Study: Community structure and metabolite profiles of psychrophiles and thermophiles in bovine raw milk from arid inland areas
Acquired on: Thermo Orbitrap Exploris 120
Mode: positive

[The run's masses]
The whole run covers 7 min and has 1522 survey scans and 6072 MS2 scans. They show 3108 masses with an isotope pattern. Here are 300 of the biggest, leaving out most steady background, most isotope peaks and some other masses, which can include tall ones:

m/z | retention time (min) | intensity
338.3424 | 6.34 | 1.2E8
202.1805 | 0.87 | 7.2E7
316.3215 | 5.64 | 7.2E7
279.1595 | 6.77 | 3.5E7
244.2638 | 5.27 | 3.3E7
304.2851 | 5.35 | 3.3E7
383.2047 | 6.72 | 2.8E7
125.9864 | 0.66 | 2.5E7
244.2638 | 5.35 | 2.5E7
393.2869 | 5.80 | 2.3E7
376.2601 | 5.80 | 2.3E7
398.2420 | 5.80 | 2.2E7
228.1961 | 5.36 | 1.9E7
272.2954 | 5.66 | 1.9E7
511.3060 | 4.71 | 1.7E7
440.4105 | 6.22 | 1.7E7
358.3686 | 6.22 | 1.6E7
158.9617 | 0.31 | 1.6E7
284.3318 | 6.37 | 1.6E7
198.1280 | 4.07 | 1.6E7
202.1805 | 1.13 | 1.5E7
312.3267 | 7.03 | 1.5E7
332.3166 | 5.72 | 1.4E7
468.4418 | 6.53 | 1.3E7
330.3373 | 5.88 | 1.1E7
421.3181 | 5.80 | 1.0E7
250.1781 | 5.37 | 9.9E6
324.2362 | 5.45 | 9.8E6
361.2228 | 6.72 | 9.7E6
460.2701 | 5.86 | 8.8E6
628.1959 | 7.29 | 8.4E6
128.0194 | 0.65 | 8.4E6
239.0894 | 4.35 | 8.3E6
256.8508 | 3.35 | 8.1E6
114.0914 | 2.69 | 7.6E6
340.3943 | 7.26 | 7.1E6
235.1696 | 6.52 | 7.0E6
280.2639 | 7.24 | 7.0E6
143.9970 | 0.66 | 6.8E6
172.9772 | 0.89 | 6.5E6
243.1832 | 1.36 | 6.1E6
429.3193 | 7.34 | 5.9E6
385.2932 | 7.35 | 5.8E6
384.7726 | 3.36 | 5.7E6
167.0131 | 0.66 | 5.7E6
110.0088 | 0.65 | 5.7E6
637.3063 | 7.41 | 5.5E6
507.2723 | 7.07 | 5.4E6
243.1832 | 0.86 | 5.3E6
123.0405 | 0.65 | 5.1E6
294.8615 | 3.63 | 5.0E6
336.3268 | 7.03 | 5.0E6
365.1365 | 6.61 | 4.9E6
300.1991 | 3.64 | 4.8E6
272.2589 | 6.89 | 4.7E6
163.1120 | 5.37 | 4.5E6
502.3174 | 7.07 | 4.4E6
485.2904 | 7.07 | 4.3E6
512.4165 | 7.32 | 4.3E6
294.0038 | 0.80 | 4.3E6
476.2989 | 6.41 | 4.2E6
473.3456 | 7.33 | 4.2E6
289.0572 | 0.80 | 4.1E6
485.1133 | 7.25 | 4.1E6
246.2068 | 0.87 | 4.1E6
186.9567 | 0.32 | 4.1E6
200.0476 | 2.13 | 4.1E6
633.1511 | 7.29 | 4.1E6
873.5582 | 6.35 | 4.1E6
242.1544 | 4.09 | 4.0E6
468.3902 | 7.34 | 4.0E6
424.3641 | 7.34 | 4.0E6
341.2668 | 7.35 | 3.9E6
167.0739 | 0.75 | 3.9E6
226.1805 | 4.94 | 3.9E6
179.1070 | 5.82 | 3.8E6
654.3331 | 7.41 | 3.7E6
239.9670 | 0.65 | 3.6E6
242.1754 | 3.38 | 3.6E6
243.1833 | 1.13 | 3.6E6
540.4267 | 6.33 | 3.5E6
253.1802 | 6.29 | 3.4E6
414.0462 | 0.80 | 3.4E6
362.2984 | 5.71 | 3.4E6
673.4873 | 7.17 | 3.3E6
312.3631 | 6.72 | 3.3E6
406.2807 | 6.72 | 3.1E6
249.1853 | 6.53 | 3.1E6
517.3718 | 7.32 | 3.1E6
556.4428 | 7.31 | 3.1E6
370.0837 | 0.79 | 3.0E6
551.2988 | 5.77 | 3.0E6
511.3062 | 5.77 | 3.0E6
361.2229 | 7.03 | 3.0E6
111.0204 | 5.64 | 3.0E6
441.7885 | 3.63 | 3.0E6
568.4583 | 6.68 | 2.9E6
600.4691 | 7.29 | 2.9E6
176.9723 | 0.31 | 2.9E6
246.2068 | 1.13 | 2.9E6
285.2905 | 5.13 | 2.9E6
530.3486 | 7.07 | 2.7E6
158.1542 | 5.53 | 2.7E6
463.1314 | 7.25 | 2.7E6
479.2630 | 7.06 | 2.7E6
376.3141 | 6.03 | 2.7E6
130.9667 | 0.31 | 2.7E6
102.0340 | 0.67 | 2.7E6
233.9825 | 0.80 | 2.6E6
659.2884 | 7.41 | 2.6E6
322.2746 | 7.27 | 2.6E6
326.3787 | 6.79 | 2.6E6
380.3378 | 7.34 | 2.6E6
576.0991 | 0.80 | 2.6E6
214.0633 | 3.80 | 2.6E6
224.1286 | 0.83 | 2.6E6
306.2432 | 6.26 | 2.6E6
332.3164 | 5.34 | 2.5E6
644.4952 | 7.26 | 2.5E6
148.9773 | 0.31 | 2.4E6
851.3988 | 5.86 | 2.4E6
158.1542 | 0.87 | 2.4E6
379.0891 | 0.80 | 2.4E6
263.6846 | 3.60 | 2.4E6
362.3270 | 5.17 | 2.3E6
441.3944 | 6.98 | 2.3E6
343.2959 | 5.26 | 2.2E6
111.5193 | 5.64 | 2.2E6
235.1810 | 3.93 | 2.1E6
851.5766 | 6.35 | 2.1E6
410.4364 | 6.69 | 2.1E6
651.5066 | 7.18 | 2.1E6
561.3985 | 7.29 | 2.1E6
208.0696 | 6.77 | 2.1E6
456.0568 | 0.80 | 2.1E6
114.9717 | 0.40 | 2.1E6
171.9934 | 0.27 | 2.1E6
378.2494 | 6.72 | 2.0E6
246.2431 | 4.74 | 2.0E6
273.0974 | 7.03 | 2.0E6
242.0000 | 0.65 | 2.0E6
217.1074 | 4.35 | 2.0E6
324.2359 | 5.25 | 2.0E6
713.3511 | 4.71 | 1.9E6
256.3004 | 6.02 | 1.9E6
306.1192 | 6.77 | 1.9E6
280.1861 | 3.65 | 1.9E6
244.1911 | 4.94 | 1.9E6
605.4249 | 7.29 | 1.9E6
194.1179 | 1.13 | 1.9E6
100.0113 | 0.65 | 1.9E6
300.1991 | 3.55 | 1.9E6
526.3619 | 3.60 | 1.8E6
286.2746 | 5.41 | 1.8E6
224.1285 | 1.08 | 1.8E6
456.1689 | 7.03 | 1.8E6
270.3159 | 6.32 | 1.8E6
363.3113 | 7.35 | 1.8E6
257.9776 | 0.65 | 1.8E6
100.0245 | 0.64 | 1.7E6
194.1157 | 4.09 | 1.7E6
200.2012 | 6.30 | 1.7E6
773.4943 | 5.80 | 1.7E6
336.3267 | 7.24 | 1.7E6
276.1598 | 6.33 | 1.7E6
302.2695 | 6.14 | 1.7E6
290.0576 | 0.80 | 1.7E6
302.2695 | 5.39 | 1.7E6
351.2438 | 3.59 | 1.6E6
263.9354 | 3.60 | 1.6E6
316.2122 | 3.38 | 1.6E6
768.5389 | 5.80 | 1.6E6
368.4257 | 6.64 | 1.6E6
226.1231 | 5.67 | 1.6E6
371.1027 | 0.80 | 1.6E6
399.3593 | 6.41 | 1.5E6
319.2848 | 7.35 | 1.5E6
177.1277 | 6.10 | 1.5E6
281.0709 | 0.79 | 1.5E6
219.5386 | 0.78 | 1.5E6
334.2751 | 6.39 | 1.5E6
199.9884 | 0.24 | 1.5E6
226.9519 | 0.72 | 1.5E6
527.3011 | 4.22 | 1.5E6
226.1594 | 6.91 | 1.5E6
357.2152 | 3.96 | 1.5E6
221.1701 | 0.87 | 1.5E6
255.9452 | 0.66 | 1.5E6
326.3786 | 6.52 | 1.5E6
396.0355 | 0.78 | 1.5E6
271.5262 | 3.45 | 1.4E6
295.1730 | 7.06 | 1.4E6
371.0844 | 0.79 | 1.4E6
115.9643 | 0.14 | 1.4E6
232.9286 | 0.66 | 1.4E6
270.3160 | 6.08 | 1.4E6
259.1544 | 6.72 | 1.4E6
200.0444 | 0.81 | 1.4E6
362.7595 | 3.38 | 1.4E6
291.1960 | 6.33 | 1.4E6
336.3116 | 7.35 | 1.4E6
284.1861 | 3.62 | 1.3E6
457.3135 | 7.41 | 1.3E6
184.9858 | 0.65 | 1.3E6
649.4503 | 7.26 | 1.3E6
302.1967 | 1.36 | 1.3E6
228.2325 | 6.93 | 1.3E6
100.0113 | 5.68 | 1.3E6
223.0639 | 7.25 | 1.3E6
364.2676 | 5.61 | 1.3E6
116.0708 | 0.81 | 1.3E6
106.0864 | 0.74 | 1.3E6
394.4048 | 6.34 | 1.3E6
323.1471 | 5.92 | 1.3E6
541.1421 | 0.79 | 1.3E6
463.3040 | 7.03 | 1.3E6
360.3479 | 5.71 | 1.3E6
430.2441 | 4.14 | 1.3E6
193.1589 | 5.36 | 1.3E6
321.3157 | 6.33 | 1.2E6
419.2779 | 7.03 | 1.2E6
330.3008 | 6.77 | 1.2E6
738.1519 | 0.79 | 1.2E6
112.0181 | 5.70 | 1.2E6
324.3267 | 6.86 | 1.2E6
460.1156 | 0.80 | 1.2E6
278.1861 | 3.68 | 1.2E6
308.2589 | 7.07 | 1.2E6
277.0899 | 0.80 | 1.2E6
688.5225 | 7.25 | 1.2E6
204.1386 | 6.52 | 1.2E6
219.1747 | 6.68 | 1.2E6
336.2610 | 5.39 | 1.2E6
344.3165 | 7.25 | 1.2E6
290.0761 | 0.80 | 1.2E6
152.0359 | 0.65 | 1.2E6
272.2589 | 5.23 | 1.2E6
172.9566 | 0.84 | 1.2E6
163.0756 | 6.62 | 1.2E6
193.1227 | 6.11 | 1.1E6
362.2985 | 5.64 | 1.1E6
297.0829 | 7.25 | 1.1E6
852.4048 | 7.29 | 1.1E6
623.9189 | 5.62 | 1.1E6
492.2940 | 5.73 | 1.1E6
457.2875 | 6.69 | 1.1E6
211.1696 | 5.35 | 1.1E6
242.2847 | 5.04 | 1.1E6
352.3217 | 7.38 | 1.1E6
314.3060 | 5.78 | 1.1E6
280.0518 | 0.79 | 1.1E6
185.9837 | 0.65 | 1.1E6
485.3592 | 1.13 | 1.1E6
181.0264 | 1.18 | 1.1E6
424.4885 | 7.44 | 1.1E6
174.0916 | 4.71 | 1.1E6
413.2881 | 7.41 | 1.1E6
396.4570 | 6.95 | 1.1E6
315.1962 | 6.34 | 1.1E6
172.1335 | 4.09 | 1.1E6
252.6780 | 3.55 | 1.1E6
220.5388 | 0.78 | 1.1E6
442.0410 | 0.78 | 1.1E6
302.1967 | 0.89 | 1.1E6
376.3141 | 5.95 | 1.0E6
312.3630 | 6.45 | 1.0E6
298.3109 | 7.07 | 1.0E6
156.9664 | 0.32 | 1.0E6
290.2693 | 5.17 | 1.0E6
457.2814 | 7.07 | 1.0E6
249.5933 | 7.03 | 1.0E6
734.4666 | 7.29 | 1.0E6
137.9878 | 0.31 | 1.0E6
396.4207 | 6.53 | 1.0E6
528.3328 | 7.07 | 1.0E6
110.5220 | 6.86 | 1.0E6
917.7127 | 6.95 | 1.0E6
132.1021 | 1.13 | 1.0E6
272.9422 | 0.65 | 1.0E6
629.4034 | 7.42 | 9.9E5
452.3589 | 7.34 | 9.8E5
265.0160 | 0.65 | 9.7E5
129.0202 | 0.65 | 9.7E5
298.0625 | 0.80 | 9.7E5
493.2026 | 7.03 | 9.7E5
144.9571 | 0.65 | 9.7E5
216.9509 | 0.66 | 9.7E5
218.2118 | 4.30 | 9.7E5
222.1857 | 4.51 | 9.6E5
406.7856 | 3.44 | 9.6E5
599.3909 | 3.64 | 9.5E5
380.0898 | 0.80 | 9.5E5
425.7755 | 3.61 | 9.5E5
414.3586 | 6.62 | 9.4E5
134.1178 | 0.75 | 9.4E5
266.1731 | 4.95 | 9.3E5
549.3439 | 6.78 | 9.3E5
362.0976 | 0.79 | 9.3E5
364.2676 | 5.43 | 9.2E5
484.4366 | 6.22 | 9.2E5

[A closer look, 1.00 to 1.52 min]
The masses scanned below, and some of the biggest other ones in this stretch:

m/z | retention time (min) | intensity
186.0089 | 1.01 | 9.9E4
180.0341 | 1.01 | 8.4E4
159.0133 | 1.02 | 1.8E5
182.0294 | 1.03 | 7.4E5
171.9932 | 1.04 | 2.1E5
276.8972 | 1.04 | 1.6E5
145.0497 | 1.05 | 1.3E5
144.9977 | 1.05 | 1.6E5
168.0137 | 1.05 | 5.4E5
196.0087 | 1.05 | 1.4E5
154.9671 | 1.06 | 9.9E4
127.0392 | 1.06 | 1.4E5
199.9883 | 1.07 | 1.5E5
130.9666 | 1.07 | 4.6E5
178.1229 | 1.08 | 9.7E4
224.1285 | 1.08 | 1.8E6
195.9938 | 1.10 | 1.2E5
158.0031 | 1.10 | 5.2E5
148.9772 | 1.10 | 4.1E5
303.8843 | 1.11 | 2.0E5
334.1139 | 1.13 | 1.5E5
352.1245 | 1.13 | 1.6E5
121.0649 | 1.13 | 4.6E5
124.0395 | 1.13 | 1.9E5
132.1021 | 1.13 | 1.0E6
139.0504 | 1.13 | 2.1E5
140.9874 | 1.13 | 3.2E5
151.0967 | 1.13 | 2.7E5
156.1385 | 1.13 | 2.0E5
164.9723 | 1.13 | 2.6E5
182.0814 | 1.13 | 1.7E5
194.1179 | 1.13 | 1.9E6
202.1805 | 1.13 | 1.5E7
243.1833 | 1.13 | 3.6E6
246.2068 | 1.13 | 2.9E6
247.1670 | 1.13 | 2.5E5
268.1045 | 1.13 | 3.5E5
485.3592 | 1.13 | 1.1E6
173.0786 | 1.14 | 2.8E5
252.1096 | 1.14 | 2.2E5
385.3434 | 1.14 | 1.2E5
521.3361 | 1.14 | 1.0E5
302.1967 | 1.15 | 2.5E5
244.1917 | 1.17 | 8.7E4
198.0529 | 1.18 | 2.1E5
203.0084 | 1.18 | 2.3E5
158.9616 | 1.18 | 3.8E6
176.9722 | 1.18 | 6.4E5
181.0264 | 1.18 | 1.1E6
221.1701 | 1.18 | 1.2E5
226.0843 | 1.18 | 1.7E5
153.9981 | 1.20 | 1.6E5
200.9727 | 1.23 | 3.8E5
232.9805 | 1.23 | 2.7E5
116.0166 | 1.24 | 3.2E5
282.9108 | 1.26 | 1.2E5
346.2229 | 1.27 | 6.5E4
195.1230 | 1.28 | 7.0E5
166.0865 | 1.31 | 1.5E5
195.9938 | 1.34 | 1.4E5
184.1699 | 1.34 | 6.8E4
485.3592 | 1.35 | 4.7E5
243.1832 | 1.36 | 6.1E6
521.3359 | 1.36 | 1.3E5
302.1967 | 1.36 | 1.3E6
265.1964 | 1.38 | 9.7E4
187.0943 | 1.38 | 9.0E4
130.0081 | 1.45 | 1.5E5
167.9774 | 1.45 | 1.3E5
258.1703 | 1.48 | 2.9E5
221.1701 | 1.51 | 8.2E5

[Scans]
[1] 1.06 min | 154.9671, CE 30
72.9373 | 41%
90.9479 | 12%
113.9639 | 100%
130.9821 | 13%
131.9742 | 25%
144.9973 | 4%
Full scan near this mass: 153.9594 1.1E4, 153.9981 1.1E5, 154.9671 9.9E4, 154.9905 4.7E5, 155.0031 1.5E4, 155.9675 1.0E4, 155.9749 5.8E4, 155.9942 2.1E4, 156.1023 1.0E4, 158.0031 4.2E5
Reads as inorganic or metal-containing ion. Estimated probability 0.80. The spectrum may be mixed.

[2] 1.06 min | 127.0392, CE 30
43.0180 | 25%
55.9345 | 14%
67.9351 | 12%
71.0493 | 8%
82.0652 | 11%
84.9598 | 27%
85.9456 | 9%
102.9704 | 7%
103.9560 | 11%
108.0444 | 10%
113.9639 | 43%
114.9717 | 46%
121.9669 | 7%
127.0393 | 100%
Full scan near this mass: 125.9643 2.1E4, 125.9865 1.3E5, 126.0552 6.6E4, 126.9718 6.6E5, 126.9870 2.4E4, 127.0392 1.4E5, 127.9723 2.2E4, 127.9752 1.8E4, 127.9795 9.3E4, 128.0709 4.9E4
Composition C6H7O3+; not identified further. This scan alone may not settle the call. Some main peaks are unassigned, so the spectrum may be mixed. The spectrum may be mixed.

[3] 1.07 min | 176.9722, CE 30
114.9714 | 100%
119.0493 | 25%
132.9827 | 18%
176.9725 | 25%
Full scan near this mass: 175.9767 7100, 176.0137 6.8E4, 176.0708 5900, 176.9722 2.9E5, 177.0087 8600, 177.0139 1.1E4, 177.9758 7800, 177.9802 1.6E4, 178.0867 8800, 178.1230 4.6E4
Reads as inorganic or metal-containing ion. This scan alone may not settle the call. Estimated probability 0.78.

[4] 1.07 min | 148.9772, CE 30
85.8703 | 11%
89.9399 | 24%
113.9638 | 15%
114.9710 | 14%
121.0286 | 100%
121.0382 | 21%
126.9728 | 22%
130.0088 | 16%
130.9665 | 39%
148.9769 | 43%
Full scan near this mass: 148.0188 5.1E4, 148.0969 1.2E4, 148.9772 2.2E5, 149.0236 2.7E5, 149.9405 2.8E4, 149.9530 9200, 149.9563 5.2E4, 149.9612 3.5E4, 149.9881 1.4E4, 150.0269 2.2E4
Likely iron adduct ion: FeC3H6N2Na+. Estimated probability 0.95. The spectrum may be mixed.

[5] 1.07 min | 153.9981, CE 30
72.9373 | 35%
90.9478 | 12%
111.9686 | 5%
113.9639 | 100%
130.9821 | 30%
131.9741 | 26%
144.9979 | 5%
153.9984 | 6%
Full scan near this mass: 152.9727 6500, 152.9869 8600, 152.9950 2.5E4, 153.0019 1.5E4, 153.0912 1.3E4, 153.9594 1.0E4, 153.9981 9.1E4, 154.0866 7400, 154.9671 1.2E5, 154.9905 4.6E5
Reads as inorganic or metal-containing ion. Estimated probability 0.80.

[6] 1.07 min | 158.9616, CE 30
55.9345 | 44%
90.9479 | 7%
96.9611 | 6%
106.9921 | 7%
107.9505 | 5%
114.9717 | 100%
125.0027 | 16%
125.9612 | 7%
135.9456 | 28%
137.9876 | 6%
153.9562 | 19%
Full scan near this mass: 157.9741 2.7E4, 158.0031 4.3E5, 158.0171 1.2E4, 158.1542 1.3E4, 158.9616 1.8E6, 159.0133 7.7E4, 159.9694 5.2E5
Reads as salt cluster ion. Estimated probability 0.80.

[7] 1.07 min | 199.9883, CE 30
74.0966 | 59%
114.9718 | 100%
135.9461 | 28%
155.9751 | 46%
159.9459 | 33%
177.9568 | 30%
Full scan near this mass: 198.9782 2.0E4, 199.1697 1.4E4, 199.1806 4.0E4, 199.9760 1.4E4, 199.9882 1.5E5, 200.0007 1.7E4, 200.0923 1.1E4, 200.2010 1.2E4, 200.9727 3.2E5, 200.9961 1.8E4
Reads as inorganic or metal-containing ion. Estimated probability 0.80.

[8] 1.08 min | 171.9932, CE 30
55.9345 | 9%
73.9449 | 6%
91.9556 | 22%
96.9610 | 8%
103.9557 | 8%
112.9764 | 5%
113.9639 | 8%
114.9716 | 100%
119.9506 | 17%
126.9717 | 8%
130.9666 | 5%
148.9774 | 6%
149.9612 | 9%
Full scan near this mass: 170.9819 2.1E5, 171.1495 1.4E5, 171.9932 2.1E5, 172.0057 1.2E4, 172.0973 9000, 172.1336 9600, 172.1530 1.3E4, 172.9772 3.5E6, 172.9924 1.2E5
Reads as inorganic or metal-containing ion. Estimated probability 0.80.

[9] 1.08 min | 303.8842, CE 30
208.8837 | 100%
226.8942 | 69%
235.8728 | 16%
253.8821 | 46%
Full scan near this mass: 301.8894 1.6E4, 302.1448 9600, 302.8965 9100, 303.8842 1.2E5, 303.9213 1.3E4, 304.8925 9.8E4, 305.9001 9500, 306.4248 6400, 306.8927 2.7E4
Reads as inorganic or metal-containing ion. Estimated probability 0.80.

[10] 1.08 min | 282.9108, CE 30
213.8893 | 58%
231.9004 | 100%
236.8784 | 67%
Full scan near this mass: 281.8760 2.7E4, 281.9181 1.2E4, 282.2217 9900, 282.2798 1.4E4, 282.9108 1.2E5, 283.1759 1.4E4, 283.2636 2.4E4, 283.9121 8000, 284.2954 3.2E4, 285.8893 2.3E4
Reads as inorganic or metal-containing ion. Estimated probability 0.80.

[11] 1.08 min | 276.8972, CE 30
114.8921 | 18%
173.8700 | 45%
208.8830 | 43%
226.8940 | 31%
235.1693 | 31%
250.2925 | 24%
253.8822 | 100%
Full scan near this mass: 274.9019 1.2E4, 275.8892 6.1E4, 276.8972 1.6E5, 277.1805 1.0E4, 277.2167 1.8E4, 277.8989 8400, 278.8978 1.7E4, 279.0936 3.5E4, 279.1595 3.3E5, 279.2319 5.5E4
Reads as inorganic or metal-containing ion. Estimated probability 0.80.

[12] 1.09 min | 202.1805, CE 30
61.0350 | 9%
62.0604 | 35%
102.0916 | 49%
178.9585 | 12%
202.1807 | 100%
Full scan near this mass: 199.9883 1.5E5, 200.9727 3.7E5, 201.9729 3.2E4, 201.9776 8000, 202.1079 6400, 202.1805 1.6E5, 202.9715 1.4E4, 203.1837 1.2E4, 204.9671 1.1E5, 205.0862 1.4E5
Tentatively 4-Hydroxy-1-(2-hydroxyethyl)-2,2,6,6-tetramethylpiperidine, CC1(C)CC(O)CC(C)(C)N1CCO (C11H23NO2, [M+H]+). Estimated probability 0.68.
Candidates for C11H23NO2 [M+H]+, with the chance of each:
4-Hydroxy-1-(2-hydroxyethyl)-2,2,6,6-tetramethylpiperidine, CC1(C)CC(O)CC(C)(C)N1CCO (68%)
1-(methoxymethyl)-2,2,6,6-tetramethylpiperidin-4-ol, COCN1C(C)(C)CC(O)CC1(C)C (4%)
1-ethoxy-2,2,6,6-tetramethylpiperidin-4-ol, CCON1C(C)(C)CC(O)CC1(C)C (3%)
other (25%)

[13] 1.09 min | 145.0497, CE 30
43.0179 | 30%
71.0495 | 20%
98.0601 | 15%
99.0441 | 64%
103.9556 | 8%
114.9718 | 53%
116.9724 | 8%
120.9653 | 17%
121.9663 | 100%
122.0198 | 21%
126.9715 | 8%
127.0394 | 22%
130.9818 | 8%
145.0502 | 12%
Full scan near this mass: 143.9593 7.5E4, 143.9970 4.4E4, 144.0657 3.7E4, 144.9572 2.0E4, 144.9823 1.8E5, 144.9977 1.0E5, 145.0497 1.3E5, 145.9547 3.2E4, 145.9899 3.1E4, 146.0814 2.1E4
Losses from the precursor: CH2O2 to 99.0441. Composition C6H9O4+; not identified further. Some main peaks are unassigned, so the spectrum may be mixed. The spectrum may be mixed.

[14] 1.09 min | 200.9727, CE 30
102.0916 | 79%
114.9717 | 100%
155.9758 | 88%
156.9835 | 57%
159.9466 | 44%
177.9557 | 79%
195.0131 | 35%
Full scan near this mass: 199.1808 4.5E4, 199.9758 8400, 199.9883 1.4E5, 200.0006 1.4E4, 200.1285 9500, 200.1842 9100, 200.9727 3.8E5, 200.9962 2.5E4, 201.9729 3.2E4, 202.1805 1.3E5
Reads as inorganic or metal-containing ion. Estimated probability 0.80.

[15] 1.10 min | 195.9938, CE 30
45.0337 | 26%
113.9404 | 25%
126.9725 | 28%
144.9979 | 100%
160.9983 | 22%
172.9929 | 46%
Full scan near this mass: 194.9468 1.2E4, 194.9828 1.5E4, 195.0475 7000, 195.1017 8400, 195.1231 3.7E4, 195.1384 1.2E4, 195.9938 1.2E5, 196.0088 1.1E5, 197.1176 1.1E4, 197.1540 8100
Reads as inorganic or metal-containing ion. This scan alone may not settle the call. Estimated probability 0.78.

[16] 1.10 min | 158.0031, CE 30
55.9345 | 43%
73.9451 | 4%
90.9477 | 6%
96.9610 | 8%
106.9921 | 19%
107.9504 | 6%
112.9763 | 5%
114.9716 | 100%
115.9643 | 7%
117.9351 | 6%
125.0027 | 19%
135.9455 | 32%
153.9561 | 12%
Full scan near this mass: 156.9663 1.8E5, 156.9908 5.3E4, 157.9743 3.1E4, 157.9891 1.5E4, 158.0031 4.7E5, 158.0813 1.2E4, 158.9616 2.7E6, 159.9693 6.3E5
Reads as inorganic or metal-containing ion. Estimated probability 0.80.

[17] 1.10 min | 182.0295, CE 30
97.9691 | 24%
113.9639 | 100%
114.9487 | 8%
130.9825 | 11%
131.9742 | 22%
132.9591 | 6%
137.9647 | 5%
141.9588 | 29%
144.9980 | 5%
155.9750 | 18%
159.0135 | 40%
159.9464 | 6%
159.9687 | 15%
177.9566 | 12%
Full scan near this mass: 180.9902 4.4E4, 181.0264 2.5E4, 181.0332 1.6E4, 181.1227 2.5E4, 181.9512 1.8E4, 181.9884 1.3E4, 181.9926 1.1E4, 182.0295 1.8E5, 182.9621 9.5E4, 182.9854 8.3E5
Reads as inorganic or metal-containing ion. Estimated probability 0.80.

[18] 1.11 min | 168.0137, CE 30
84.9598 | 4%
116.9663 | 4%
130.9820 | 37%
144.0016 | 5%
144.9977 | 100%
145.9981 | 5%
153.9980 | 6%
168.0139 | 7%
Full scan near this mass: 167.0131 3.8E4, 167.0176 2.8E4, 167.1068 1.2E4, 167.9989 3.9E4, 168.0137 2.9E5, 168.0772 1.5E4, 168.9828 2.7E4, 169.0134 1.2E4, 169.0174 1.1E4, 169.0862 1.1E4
Reads as inorganic or metal-containing ion. This scan alone may not settle the call. Estimated probability 0.78.

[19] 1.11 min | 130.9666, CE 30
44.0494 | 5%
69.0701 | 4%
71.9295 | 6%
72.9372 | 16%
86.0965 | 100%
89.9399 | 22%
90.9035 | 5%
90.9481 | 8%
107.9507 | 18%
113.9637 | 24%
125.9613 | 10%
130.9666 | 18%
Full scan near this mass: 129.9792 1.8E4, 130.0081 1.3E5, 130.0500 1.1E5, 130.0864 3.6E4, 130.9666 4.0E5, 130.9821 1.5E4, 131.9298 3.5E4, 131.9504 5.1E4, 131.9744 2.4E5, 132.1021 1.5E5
Likely iron adduct ion: FeC2H5NO2+. Estimated probability 0.97.

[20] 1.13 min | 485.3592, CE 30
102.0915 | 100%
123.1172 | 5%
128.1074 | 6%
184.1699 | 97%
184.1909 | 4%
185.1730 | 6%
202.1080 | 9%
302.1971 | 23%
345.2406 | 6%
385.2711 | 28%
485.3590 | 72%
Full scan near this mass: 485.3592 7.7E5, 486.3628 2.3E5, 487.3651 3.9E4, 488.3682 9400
Composition C26H49N2O6+; not identified further. Estimated probability 1.00. Class: Piperidines.

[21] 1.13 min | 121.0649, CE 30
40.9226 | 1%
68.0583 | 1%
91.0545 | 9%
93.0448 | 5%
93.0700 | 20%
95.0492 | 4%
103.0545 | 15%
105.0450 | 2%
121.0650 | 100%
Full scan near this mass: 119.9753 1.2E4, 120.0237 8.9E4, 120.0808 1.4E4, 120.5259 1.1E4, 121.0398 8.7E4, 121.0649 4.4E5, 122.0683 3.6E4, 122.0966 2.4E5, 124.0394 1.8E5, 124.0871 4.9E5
Composition C8H9O+; not identified further. Estimated probability 1.00.

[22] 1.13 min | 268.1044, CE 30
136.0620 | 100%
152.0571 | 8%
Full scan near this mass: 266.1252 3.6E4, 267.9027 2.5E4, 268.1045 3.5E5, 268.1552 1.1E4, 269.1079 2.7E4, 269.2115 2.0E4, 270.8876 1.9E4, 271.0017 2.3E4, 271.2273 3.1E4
Composition C10H14N5O4+; not identified further. Estimated probability 0.93.
Candidates for C10H13N5O4 [M+H]+, with the chance of each:
2-(hydroxymethyl)-5-(2-imino-1H-purin-9-yl)oxolane-3,4-diol, N=c1nc2c(c[nH]1)ncn2C1OC(CO)C(O)C1O (10%)
2-(6-aminopurin-9-yl)oxane-3,4,5-triol, Nc1ncnc2c1ncn2C1OCC(O)C(O)C1O (4%)
Adenosine, Nc1ncnc2c1ncn2C1OC(CO)C(O)C1O (4%)
other (82%)

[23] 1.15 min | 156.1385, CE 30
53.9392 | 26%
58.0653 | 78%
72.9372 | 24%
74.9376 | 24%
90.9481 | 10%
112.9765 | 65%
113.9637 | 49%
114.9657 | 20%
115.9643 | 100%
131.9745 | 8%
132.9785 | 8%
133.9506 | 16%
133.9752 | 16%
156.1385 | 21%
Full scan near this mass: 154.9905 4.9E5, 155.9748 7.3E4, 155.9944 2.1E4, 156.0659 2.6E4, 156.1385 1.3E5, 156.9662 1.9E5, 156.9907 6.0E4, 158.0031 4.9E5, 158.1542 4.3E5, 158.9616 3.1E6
Composition C9H18NO+; not identified further. Some main peaks are unassigned, so the spectrum may be mixed. The spectrum may be mixed.

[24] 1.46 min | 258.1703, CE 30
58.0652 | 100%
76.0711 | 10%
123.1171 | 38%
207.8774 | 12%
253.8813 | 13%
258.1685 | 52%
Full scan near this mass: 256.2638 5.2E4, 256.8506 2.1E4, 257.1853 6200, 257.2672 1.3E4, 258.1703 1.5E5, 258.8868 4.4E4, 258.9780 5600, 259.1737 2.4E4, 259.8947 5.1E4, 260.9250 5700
Small ions: 123.1171 C9H15+, 58.0652 C3H8N+. Tentative formulas, best first: C13H24NO4+, score 0.58. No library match.

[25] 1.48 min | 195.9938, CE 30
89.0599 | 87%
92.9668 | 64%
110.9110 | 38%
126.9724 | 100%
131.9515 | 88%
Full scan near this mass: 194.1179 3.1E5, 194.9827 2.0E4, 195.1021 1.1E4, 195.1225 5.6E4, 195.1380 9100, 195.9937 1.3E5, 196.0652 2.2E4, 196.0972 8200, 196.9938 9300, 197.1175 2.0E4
Reads as inorganic or metal-containing ion. Estimated probability 0.80.

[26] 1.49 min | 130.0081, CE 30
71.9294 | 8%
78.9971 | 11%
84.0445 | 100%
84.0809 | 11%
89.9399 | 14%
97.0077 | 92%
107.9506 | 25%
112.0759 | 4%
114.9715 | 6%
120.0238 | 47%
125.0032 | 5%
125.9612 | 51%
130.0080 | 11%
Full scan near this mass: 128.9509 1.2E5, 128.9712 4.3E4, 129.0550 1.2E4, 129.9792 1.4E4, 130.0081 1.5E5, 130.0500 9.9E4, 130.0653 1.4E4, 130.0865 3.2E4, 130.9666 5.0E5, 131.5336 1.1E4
No confident formula. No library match. The spectrum may be mixed.

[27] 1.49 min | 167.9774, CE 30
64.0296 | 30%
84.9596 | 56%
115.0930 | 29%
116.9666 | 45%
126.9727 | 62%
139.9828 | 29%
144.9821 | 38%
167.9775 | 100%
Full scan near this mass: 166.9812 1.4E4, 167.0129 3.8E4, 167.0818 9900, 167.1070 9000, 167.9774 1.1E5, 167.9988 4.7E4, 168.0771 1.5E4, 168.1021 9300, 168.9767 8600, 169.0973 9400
Reads as inorganic or metal-containing ion. Estimated probability 0.80.

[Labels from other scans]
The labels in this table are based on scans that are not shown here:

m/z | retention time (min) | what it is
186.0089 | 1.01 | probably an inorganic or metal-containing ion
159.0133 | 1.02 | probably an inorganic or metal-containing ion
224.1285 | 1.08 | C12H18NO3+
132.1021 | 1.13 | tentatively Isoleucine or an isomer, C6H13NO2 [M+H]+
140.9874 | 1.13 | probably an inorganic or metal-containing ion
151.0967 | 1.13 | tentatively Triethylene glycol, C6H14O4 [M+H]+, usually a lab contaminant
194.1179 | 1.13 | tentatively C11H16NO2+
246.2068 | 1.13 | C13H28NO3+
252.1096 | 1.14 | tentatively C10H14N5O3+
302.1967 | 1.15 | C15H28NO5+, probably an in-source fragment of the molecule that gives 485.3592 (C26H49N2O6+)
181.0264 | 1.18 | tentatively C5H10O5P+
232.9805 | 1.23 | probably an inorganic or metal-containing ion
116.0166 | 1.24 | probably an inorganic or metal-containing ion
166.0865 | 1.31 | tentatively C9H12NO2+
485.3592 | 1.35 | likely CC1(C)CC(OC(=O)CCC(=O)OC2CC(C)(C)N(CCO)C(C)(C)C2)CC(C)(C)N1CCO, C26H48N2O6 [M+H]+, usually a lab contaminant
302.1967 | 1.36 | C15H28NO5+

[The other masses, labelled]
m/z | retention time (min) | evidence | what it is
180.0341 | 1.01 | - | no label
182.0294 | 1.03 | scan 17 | probably an inorganic or metal-containing ion
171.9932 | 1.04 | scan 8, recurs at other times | probably an inorganic or metal-containing ion (perhaps background, or a peak's tail)
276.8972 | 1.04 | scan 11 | probably an inorganic or metal-containing ion
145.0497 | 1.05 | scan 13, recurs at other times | probably C6H9O4+ (the spectrum may be mixed) (perhaps background, or a peak's tail)
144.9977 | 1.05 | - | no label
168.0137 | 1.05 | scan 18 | probably an inorganic or metal-containing ion
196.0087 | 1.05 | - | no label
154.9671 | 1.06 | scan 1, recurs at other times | probably an inorganic or metal-containing ion (perhaps background, or a peak's tail)
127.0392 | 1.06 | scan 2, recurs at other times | probably C6H7O3+ (the spectrum may be mixed) (perhaps background, or a peak's tail)
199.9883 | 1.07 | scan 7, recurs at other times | probably an inorganic or metal-containing ion (perhaps background, or a peak's tail)
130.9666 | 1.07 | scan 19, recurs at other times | probably an iron adduct ion (perhaps background, or a peak's tail)
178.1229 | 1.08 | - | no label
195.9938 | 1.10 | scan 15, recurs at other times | probably an inorganic or metal-containing ion (perhaps background, or a peak's tail)
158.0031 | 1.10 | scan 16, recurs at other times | probably an inorganic or metal-containing ion (perhaps background, or a peak's tail)
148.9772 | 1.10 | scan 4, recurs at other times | probably an iron adduct ion (perhaps background, or a peak's tail)
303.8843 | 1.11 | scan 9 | probably an inorganic or metal-containing ion
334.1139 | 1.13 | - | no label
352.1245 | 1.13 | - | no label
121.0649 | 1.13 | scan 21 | C8H9O+
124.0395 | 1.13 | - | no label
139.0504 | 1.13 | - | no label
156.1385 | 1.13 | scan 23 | probably C9H18NO+ (the spectrum may be mixed)
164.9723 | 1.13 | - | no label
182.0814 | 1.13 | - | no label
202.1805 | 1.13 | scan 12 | tentatively 4-Hydroxy-1-(2-hydroxyethyl)-2,2,6,6-tetramethylpiperidine, C11H23NO2 [M+H]+, usually a lab contaminant
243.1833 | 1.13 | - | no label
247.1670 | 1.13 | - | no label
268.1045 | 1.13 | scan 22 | C10H14N5O4+
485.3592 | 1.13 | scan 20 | C26H49N2O6+
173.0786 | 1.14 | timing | probably [M+Na]+ of the molecule that gives 151.0967 (tentatively Triethylene glycol), usually a lab contaminant
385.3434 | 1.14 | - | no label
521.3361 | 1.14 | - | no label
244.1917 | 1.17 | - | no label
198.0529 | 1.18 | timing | probably [M+NH4]+ of the molecule that gives 181.0264 (tentatively C5H9O5P)
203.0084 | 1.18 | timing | probably [M+Na]+ of the molecule that gives 181.0264 (tentatively C5H9O5P)
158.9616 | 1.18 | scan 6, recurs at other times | probably a salt cluster ion (perhaps background, or a peak's tail)
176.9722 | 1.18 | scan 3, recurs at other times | probably an inorganic or metal-containing ion (perhaps background, or a peak's tail)
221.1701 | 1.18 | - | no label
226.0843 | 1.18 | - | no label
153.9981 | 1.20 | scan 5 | probably an inorganic or metal-containing ion
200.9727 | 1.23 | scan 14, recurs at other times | probably an inorganic or metal-containing ion (perhaps background, or a peak's tail)
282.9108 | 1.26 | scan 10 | probably an inorganic or metal-containing ion
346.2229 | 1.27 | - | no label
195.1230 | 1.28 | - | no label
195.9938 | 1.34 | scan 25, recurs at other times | probably an inorganic or metal-containing ion (perhaps background, or a peak's tail)
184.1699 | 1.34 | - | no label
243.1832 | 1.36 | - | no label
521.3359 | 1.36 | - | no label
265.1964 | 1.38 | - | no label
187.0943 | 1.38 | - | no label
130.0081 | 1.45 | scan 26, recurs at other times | no label (perhaps background, or a peak's tail)
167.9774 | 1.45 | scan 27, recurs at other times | probably an inorganic or metal-containing ion (perhaps background, or a peak's tail)
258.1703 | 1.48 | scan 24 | no label
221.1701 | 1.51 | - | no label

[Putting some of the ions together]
- At 1.13 min, 2 masses probably come from one molecule, tentatively Triethylene glycol (C6H14O4), usually a lab contaminant: 151.0967 [M+H]+ and 173.0786 [M+Na]+.
- At 1.18 min, 3 masses probably come from one molecule, C5H9O5P: 181.0264 [M+H]+, 203.0084 [M+Na]+ and 198.0529 [M+NH4]+.